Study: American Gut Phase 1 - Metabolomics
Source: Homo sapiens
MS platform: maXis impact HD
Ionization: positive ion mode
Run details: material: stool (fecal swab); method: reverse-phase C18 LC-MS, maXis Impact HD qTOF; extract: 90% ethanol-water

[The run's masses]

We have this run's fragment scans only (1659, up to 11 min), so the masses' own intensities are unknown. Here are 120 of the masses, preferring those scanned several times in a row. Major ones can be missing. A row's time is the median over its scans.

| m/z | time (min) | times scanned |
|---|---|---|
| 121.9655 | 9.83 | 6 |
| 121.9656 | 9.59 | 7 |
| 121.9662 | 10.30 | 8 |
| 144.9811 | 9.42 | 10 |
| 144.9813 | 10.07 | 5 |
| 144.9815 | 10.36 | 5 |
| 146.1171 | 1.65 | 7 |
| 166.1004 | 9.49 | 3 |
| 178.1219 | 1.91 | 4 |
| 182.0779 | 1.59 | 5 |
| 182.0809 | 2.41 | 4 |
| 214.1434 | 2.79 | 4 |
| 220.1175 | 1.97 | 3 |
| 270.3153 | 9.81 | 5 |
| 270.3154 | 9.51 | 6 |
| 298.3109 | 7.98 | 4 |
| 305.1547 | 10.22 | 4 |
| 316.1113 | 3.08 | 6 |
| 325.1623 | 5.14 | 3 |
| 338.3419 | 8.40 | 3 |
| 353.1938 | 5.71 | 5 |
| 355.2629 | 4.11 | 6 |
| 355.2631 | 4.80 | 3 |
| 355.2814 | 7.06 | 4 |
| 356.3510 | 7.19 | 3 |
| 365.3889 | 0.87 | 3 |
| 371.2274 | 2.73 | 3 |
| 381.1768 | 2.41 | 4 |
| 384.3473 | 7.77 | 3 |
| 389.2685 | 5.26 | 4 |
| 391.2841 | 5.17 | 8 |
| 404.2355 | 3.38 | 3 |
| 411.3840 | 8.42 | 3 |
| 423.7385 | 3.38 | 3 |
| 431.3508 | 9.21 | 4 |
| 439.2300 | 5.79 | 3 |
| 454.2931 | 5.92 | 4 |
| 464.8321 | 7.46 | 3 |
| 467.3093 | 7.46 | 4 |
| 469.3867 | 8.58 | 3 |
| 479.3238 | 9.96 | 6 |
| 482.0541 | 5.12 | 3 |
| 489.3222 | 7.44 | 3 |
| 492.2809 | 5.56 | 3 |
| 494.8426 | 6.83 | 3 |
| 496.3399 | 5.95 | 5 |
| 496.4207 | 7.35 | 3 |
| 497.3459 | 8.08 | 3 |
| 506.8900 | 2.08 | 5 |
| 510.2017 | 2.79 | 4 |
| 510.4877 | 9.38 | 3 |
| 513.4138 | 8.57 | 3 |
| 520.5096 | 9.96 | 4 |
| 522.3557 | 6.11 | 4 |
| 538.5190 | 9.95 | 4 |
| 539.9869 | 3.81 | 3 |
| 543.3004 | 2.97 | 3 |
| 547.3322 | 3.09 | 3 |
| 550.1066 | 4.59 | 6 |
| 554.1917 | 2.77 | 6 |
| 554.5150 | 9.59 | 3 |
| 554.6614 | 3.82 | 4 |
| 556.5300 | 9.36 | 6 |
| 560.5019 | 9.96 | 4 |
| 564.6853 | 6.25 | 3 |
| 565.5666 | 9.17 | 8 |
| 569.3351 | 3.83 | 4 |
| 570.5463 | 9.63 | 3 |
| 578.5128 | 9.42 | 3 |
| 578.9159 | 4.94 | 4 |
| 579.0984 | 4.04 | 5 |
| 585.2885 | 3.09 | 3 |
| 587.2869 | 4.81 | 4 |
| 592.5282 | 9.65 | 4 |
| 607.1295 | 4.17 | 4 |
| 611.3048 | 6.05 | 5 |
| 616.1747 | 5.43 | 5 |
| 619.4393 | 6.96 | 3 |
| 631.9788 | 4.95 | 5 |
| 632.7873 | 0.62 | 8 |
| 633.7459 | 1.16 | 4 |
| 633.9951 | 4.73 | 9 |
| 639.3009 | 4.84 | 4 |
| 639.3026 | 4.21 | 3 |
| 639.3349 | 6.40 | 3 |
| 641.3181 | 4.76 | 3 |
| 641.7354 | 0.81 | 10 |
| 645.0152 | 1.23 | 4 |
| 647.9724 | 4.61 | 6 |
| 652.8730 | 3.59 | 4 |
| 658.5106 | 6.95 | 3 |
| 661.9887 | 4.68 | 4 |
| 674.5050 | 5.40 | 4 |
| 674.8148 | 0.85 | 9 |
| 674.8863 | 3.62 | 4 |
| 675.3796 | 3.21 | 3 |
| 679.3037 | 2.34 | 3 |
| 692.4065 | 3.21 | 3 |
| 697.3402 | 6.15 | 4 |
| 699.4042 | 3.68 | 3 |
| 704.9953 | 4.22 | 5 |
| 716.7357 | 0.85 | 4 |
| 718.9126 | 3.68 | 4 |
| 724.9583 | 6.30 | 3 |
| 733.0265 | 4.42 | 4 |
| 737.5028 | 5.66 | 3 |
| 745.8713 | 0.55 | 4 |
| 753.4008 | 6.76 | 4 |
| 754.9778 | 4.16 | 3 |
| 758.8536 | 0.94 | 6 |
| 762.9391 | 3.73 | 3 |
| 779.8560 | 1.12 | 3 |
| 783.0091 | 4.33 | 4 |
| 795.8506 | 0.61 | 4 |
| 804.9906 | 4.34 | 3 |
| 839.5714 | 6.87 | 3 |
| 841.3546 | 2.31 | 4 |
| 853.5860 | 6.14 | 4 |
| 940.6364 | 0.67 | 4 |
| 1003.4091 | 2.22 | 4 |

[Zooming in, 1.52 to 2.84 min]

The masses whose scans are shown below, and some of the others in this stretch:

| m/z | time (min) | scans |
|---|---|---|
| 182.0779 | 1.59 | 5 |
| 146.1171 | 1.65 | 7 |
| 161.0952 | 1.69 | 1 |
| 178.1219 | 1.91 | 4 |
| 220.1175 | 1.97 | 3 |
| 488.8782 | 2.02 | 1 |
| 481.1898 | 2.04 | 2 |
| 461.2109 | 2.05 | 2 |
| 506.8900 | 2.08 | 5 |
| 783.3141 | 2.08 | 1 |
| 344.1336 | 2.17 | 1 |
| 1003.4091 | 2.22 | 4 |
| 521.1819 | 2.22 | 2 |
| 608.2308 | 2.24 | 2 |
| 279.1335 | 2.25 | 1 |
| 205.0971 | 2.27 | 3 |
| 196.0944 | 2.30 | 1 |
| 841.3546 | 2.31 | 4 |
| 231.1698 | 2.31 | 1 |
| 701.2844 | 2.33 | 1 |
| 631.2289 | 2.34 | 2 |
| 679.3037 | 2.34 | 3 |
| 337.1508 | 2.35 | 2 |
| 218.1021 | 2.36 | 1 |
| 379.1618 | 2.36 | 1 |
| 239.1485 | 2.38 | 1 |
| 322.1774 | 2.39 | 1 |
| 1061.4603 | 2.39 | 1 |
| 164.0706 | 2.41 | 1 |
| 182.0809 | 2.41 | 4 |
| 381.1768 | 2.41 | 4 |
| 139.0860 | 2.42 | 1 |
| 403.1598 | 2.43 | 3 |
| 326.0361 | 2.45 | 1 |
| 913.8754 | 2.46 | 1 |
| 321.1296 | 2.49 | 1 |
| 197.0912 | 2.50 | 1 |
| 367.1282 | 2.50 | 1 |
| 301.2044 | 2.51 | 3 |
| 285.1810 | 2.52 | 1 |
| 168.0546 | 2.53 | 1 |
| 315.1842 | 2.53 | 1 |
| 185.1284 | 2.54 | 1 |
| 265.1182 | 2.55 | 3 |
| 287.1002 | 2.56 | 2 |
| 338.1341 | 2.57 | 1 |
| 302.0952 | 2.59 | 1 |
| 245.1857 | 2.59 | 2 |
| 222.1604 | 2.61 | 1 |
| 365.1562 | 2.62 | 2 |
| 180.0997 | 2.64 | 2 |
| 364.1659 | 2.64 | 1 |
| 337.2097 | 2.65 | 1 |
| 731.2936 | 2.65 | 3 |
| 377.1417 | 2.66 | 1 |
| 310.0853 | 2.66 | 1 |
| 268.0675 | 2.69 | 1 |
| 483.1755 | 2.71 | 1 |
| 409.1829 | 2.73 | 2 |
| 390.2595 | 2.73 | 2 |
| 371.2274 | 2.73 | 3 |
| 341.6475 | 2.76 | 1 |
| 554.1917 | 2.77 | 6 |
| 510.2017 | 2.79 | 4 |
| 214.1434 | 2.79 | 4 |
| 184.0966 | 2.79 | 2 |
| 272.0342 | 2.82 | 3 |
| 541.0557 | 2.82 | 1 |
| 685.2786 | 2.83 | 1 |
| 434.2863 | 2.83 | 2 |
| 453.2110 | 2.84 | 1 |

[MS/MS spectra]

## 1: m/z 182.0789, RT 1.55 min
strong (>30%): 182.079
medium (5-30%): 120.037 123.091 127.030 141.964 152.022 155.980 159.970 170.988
Reads as inorganic or metal-containing ion. A better scan would help confirm this. (p = 0.59)

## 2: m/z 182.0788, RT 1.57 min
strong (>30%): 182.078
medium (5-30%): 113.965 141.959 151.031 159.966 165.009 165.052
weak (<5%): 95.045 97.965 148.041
Reads as inorganic or metal-containing ion. A better scan would help confirm this. (p = 0.69)

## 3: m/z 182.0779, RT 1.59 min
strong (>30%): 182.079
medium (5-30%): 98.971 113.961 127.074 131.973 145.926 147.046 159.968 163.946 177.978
Reads as inorganic or metal-containing ion. A better scan would help confirm this. (p = 0.72)

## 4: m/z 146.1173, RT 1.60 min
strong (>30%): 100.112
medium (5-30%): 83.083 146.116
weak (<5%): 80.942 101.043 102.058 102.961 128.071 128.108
The ion is C7H16NO2+. (p = 1.00). Likely class: Carboxylic acids and derivatives.
Peak assignments:
  100.112: C6H14N+ (CH2O2 lost)
  146.116: C7H16NO2+ precursor

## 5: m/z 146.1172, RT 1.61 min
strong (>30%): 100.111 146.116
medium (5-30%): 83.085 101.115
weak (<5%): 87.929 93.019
The ion is C7H16NO2+. (p = 1.00).
Peak assignments:
  83.085: C6H11+ (CH5NO2 lost)
  100.111: C6H14N+ (CH2O2 lost)
  146.116: C7H16NO2+ precursor

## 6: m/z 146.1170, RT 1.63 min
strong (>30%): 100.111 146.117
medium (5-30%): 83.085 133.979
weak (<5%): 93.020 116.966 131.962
The ion is C7H16NO2+. (p = 1.00). Likely class: Carboxylic acids and derivatives.
Peak assignments:
  83.085: C6H11+ (CH5NO2 lost)
  100.111: C6H14N+ (CH2O2 lost)
  146.117: C7H16NO2+ precursor

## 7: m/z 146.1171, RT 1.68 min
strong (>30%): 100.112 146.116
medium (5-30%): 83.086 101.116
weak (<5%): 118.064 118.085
The ion is C7H16NO2+. (p = 1.00).
Peak assignments:
  83.086: C6H11+ (CH5NO2 lost)
  100.112: C6H14N+ (CH2O2 lost)
  146.116: C7H16NO2+ precursor

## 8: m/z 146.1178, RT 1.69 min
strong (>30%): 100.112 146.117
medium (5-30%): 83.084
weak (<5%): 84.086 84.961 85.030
The ion is C7H16NO2+. (p = 1.00).
Peak assignments:
  100.112: C6H14N+ (CH2O2 lost)
  146.117: C7H16NO2+ precursor

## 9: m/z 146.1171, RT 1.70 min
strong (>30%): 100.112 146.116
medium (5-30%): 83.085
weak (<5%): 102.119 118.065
The ion is C7H16NO2+. (p = 1.00). Likely class: Carboxylic acids and derivatives.
Peak assignments:
  83.085: C6H11+ (CH5NO2 lost)
  100.112: C6H14N+ (CH2O2 lost)
  146.116: C7H16NO2+ precursor

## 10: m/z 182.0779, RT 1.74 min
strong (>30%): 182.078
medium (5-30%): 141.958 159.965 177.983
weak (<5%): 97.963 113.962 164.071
Reads as inorganic or metal-containing ion. (p = 0.80)

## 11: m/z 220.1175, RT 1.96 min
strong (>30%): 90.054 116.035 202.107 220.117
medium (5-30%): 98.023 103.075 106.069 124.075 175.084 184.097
Level 3: C9H17NO5 | [M+H]+ | pantothenic acid or isomer | CC(C)(CO)C(O)C(=O)NCCC(=O)O.
Peak assignments:
  90.054: C3H8NO2+
  98.023: C4H4NO2+
  103.075: C5H11O2+
  116.035: C4H6NO3+
  124.075: C7H10NO+
  184.097: C9H14NO3+ (2 H2O lost)
  202.107: C9H16NO4+ (H2O lost)
  220.117: C9H18NO5+ precursor

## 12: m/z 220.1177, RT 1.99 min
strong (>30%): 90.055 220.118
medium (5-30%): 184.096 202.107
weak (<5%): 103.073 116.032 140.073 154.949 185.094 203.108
[M+H]+ of pantothenic acid (C9H17NO5); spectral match. CC(C)(CO)C(O)C(=O)NCCC(=O)O.
Peak assignments:
  90.055: C3H8NO2+
  184.096: C9H14NO3+ (2 H2O lost)
  202.107: C9H16NO4+ (H2O lost)
  220.118: C9H18NO5+ precursor

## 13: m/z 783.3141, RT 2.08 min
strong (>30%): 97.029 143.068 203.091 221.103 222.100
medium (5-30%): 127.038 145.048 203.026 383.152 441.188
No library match. No confident formula. Small ions: 97.029 C5H5O2+.

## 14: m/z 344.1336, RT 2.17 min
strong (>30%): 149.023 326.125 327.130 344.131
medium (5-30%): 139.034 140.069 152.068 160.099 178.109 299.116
Ion formula probably C15H22NO8+. (p = 0.53).
Possible structures for C15H21NO8 [M+H]+ (probability):
  CN(CC(O)C(O)C(O)C(O)CO)C(=O)c1ccccc1C(=O)O: 15%
  none of these: 85%
Peak assignments:
  149.023: C8H5O3+
  326.125: C15H20NO7+ (H2O lost)
  344.131: C15H22NO8+ precursor

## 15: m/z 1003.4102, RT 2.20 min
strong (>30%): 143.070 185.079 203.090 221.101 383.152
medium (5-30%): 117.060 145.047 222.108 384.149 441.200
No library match. No confident formula. Small ions: 143.070 C7H11O3+.

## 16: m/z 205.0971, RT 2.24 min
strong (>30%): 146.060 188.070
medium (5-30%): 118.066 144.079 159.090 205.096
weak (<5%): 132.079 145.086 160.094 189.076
[M+H]+ of Tryptophan (C11H12N2O2); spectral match. NC(Cc1c[nH]c2ccccc12)C(=O)O Ambiguous: O=C(O)CNCc1c[nH]c2ccccc12 fits too.
Peak assignments:
  118.066: C8H8N+ (C3H5NO2 lost)
  146.060: C9H8NO+ (C2H5NO lost)
  188.070: C11H10NO2+ (NH3 lost)
  205.096: C11H13N2O2+ precursor

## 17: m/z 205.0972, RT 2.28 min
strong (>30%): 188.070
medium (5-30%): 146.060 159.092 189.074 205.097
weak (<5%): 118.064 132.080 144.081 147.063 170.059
[M+H]+ of Tryptophan (C11H12N2O2); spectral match. NC(Cc1c[nH]c2ccccc12)C(=O)O Ambiguous: O=C(O)CNCc1c[nH]c2ccccc12 fits too.
Peak assignments:
  118.064: C8H8N+ (C3H5NO2 lost)
  132.080: C9H10N+ (C2H3NO2 lost)
  144.081: C10H10N+ (CH3NO2 lost)
  146.060: C9H8NO+ (C2H5NO lost)
  159.092: C10H11N2+ (CH2O2 lost)
  170.059: C11H8NO+ (H2O + NH3 lost)
  188.070: C11H10NO2+ (NH3 lost)
  205.097: C11H13N2O2+ precursor

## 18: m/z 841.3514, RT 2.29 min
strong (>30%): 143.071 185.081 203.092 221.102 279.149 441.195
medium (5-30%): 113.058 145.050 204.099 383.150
Ion C33H61O24+, likely [M+H]+ of C33H60O24; structure open. (p = 0.74).
Peak assignments:
  145.050: C6H9O4+
  185.081: C9H13O4+
  203.092: C9H15O5+
  221.102: C9H17O6+
  383.150: C22H23O6+
  441.195: C18H33O12+

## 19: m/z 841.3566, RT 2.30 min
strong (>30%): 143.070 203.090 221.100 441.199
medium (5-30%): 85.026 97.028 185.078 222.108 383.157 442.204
Ion C33H61O24+, likely [M+H]+ of C33H60O24; structure open.

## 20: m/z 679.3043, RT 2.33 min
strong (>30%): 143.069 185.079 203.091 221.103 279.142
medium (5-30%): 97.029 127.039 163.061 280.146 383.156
Ion formula probably C27H51O19+. A better scan would help confirm this.

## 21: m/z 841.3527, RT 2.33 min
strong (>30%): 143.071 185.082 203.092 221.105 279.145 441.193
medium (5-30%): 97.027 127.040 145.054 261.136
Ion formula probably C33H61O24+. A better scan would help confirm this.

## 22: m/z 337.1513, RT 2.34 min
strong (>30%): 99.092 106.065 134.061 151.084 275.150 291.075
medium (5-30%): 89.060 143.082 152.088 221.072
Ion formula probably C15H21N4O5+. A better scan would help confirm this. (p = 0.69).
Possible structures for C15H20N4O5 [M+H]+ (probability):
  NCC(=O)NCC(=O)NCC(=O)NC(Cc1ccccc1)C(=O)O (in silico): 12%
  none of these: 88%
Peak assignments:
  89.060: C4H9O2+
  99.092: C5H11N2+
  106.065: C7H8N+
  143.082: C6H11N2O2+
  275.150: C14H19N4O2+ (CH2O3 lost)

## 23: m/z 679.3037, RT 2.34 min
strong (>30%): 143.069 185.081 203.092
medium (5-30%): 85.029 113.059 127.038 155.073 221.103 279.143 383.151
Ion C27H51O19+, likely [M+H]+ of C27H50O19; structure open. A better scan would help confirm this. (p = 0.75).
Peak assignments:
  85.029: C4H5O2+
  113.059: C6H9O2+
  143.069: C7H11O3+
  185.081: C9H13O4+
  279.143: C12H23O7+

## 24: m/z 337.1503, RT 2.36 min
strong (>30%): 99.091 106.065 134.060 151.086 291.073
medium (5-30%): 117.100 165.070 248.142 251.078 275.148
Ion C15H21N4O5+, likely [M+H]+ of C15H20N4O5; structure open. A better scan would help confirm this. (p = 0.77).
Possible structures for C15H20N4O5 [M+H]+ (probability):
  NCC(=O)NCC(=O)NCC(=O)NC(Cc1ccccc1)C(=O)O (in silico): 14%
  none of these: 86%
Peak assignments:
  99.091: C5H11N2+
  106.065: C7H8N+
  134.060: C8H8NO+
  151.086: C8H11N2O+
  165.070: C13H9+
  251.078: C10H11N4O4+ (C5H10O lost)

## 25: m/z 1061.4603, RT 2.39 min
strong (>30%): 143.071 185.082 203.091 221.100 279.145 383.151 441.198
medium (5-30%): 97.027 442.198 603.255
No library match. No confident formula. Small ions: 143.071 C7H11O3+.

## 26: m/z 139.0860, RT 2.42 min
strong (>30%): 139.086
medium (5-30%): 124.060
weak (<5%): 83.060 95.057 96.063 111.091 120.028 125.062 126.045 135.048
Ion formula probably C7H11N2O+.

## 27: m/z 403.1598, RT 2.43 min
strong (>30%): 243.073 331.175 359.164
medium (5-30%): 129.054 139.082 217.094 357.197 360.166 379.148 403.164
Ion formula probably C17H24N4NaO6+. This ion alone may not settle the call. (p = 0.62).
Peak assignments:
  129.054: C6H9O3+

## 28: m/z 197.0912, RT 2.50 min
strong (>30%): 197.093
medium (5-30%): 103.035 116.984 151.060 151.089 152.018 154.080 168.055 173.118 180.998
The ion is C9H13N2O3+. A better scan would help confirm this.

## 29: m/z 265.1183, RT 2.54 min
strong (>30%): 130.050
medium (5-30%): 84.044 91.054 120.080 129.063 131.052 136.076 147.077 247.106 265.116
C13H16N2O4, [M+H]+: Phenylacetylglutamine or an isomer (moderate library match). NC(=O)CCC(NC(=O)Cc1ccccc1)C(=O)O.
Peak assignments:
  84.044: C4H6NO+
  91.054: C7H7+
  130.050: C5H8NO3+
  136.076: C8H10NO+
  147.077: C5H11N2O3+
  247.106: C13H15N2O3+ (H2O lost)
  265.116: C13H17N2O4+ precursor

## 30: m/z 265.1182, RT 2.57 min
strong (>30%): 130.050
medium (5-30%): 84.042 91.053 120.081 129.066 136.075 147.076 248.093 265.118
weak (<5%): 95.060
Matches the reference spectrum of Phenylacetylglutamine. Formula C13H16N2O4, ion [M+H]+, structure C(CC(N)=O)C(NC(=O)Cc1ccccc1)C(=O)O.
Peak assignments:
  129.066: C5H9N2O2+
  130.050: C5H8NO3+
  136.075: C8H10NO+
  147.076: C5H11N2O3+
  265.118: C13H17N2O4+ precursor

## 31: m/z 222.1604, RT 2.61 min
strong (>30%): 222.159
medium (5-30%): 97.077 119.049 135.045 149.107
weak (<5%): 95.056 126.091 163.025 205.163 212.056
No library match. No confident formula. Small ions: 149.107 C9H13N2+, 126.091 C7H12NO+, 97.077 C5H9N2+.

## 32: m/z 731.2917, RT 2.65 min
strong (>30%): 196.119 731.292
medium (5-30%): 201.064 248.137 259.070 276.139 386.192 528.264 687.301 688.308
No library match. No confident formula. Losses from the precursor: CO2 to 687.301.

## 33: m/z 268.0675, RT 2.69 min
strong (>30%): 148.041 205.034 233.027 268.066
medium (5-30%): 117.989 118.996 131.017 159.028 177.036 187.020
Ion formula probably C9H18NO4S2+. A better scan would help confirm this.

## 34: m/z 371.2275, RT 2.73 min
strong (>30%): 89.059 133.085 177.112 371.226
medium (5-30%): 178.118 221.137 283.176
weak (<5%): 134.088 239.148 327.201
The ion is C16H35O9+. (p = 0.99).
Peak assignments:
  89.059: C4H9O2+
  133.085: C6H13O3+
  221.137: C10H21O5+
  239.148: C10H23O6+
  283.176: C12H27O7+ (C4H8O2 lost)
  327.201: C14H31O8+ (C2H4O lost)
  371.226: C16H35O9+ precursor

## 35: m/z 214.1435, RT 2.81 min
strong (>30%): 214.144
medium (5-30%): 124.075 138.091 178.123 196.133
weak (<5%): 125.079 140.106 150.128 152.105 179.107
Ion C11H20NO3+, likely [M+H]+ of C11H19NO3; structure open. (p = 0.94).
Peak assignments:
  124.075: C7H10NO+ (C4H10O2 lost)
  138.091: C8H12NO+ (C3H8O2 lost)
  140.106: C8H14NO+ (C3H6O2 lost)
  179.107: C11H15O2+ (H2O + NH3 lost)
  196.133: C11H18NO2+ (H2O lost)
  214.144: C11H20NO3+ precursor

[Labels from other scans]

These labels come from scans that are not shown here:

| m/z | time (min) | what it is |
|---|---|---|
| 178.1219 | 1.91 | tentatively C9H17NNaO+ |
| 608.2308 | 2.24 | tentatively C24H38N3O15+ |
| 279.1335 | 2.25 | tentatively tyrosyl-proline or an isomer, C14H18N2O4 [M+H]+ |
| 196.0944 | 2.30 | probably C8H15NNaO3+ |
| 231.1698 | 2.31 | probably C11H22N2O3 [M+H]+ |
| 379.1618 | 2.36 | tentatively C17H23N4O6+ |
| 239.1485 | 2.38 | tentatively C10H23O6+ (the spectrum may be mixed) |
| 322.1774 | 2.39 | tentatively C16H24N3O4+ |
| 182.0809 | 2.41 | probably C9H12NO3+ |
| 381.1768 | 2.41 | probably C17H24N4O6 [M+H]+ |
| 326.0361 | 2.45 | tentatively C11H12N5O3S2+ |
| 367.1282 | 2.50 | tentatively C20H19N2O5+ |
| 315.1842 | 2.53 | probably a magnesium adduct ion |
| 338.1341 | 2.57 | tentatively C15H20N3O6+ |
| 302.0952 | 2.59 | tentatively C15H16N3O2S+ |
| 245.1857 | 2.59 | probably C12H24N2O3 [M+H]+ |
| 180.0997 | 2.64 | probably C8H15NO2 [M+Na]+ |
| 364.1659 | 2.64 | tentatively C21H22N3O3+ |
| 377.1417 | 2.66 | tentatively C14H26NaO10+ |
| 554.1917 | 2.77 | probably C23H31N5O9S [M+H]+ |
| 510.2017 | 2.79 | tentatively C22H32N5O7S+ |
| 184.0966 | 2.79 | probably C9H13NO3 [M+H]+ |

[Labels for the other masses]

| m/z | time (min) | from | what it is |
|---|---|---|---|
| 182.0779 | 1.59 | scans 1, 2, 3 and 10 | probably an inorganic or metal-containing ion |
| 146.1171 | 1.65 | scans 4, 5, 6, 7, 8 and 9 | C7H16NO2+ |
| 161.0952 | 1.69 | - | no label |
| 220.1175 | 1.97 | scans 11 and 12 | putatively pantothenic acid, C9H17NO5 [M+H]+ |
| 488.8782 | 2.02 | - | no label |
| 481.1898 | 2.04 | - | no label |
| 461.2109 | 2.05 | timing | probably [2M+Na]+ of the molecule that gives 220.1175 (putatively pantothenic acid) |
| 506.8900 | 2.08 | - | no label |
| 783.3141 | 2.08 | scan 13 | no label |
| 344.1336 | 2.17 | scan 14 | tentatively C15H22NO8+ |
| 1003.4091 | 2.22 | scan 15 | no label |
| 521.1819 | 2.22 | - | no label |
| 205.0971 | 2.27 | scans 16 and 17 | putatively Tryptophan or an isomer, C11H12N2O2 [M+H]+ |
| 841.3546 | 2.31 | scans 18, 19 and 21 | probably C33H60O24 [M+H]+ |
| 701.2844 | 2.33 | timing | probably [M+Na]+ of the molecule that gives 679.3037 (C27H50O19) |
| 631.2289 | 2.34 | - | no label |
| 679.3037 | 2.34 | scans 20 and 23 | probably C27H50O19 [M+H]+ |
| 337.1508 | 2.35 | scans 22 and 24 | probably C15H20N4O5 [M+H]+ |
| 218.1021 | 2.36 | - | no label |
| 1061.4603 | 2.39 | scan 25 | no label |
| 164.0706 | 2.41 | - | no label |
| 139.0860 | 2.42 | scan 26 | tentatively C7H11N2O+ |
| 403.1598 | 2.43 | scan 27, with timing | probably [M+Na]+ of the molecule that gives 381.1768 (C17H24N4O6) |
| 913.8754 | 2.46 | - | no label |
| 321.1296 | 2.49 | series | likely an ethoxylated polymer, in a series 44.026 Da apart in neutral mass |
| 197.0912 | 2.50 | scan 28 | probably C9H13N2O3+ |
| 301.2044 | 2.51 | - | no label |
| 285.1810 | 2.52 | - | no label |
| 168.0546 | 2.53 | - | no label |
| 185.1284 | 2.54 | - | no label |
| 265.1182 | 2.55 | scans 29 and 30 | putatively Phenylacetylglutamine, C13H16N2O4 [M+H]+ |
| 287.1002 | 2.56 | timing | probably [M+Na]+ of the molecule that gives 265.1182 (putatively Phenylacetylglutamine) |
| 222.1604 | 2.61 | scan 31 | no label |
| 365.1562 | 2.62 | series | likely an ethoxylated polymer, in a series 44.026 Da apart in neutral mass |
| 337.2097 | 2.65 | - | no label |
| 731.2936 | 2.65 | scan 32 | no label |
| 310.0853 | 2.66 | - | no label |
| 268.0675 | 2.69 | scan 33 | tentatively C9H18NO4S2+ |
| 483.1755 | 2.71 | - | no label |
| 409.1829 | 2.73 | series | likely an ethoxylated polymer, in a series 44.026 Da apart in neutral mass |
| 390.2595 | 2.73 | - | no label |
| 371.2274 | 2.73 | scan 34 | C16H35O9+ |
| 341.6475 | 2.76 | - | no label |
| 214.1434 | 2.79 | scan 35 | probably C11H19NO3 [M+H]+ |
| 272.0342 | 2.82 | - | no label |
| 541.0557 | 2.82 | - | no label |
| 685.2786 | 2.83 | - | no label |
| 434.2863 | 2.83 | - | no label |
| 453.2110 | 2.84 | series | likely an ethoxylated polymer, in a series 44.026 Da apart in neutral mass |

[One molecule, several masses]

- At 1.97 min, 2 masses probably come from one molecule, putatively pantothenic acid (C9H17NO5): 220.1175 [M+H]+ and 461.2109 [2M+Na]+.
- At 2.34 min, 2 masses probably come from one molecule, C27H50O19: 679.3037 [M+H]+ and 701.2844 [M+Na]+.
- At 2.41 min, 2 masses probably come from one molecule, C17H24N4O6: 381.1768 [M+H]+ and 403.1598 [M+Na]+.
- At 2.55 min, 2 masses probably come from one molecule, putatively Phenylacetylglutamine (C13H16N2O4): 265.1182 [M+H]+ and 287.1002 [M+Na]+.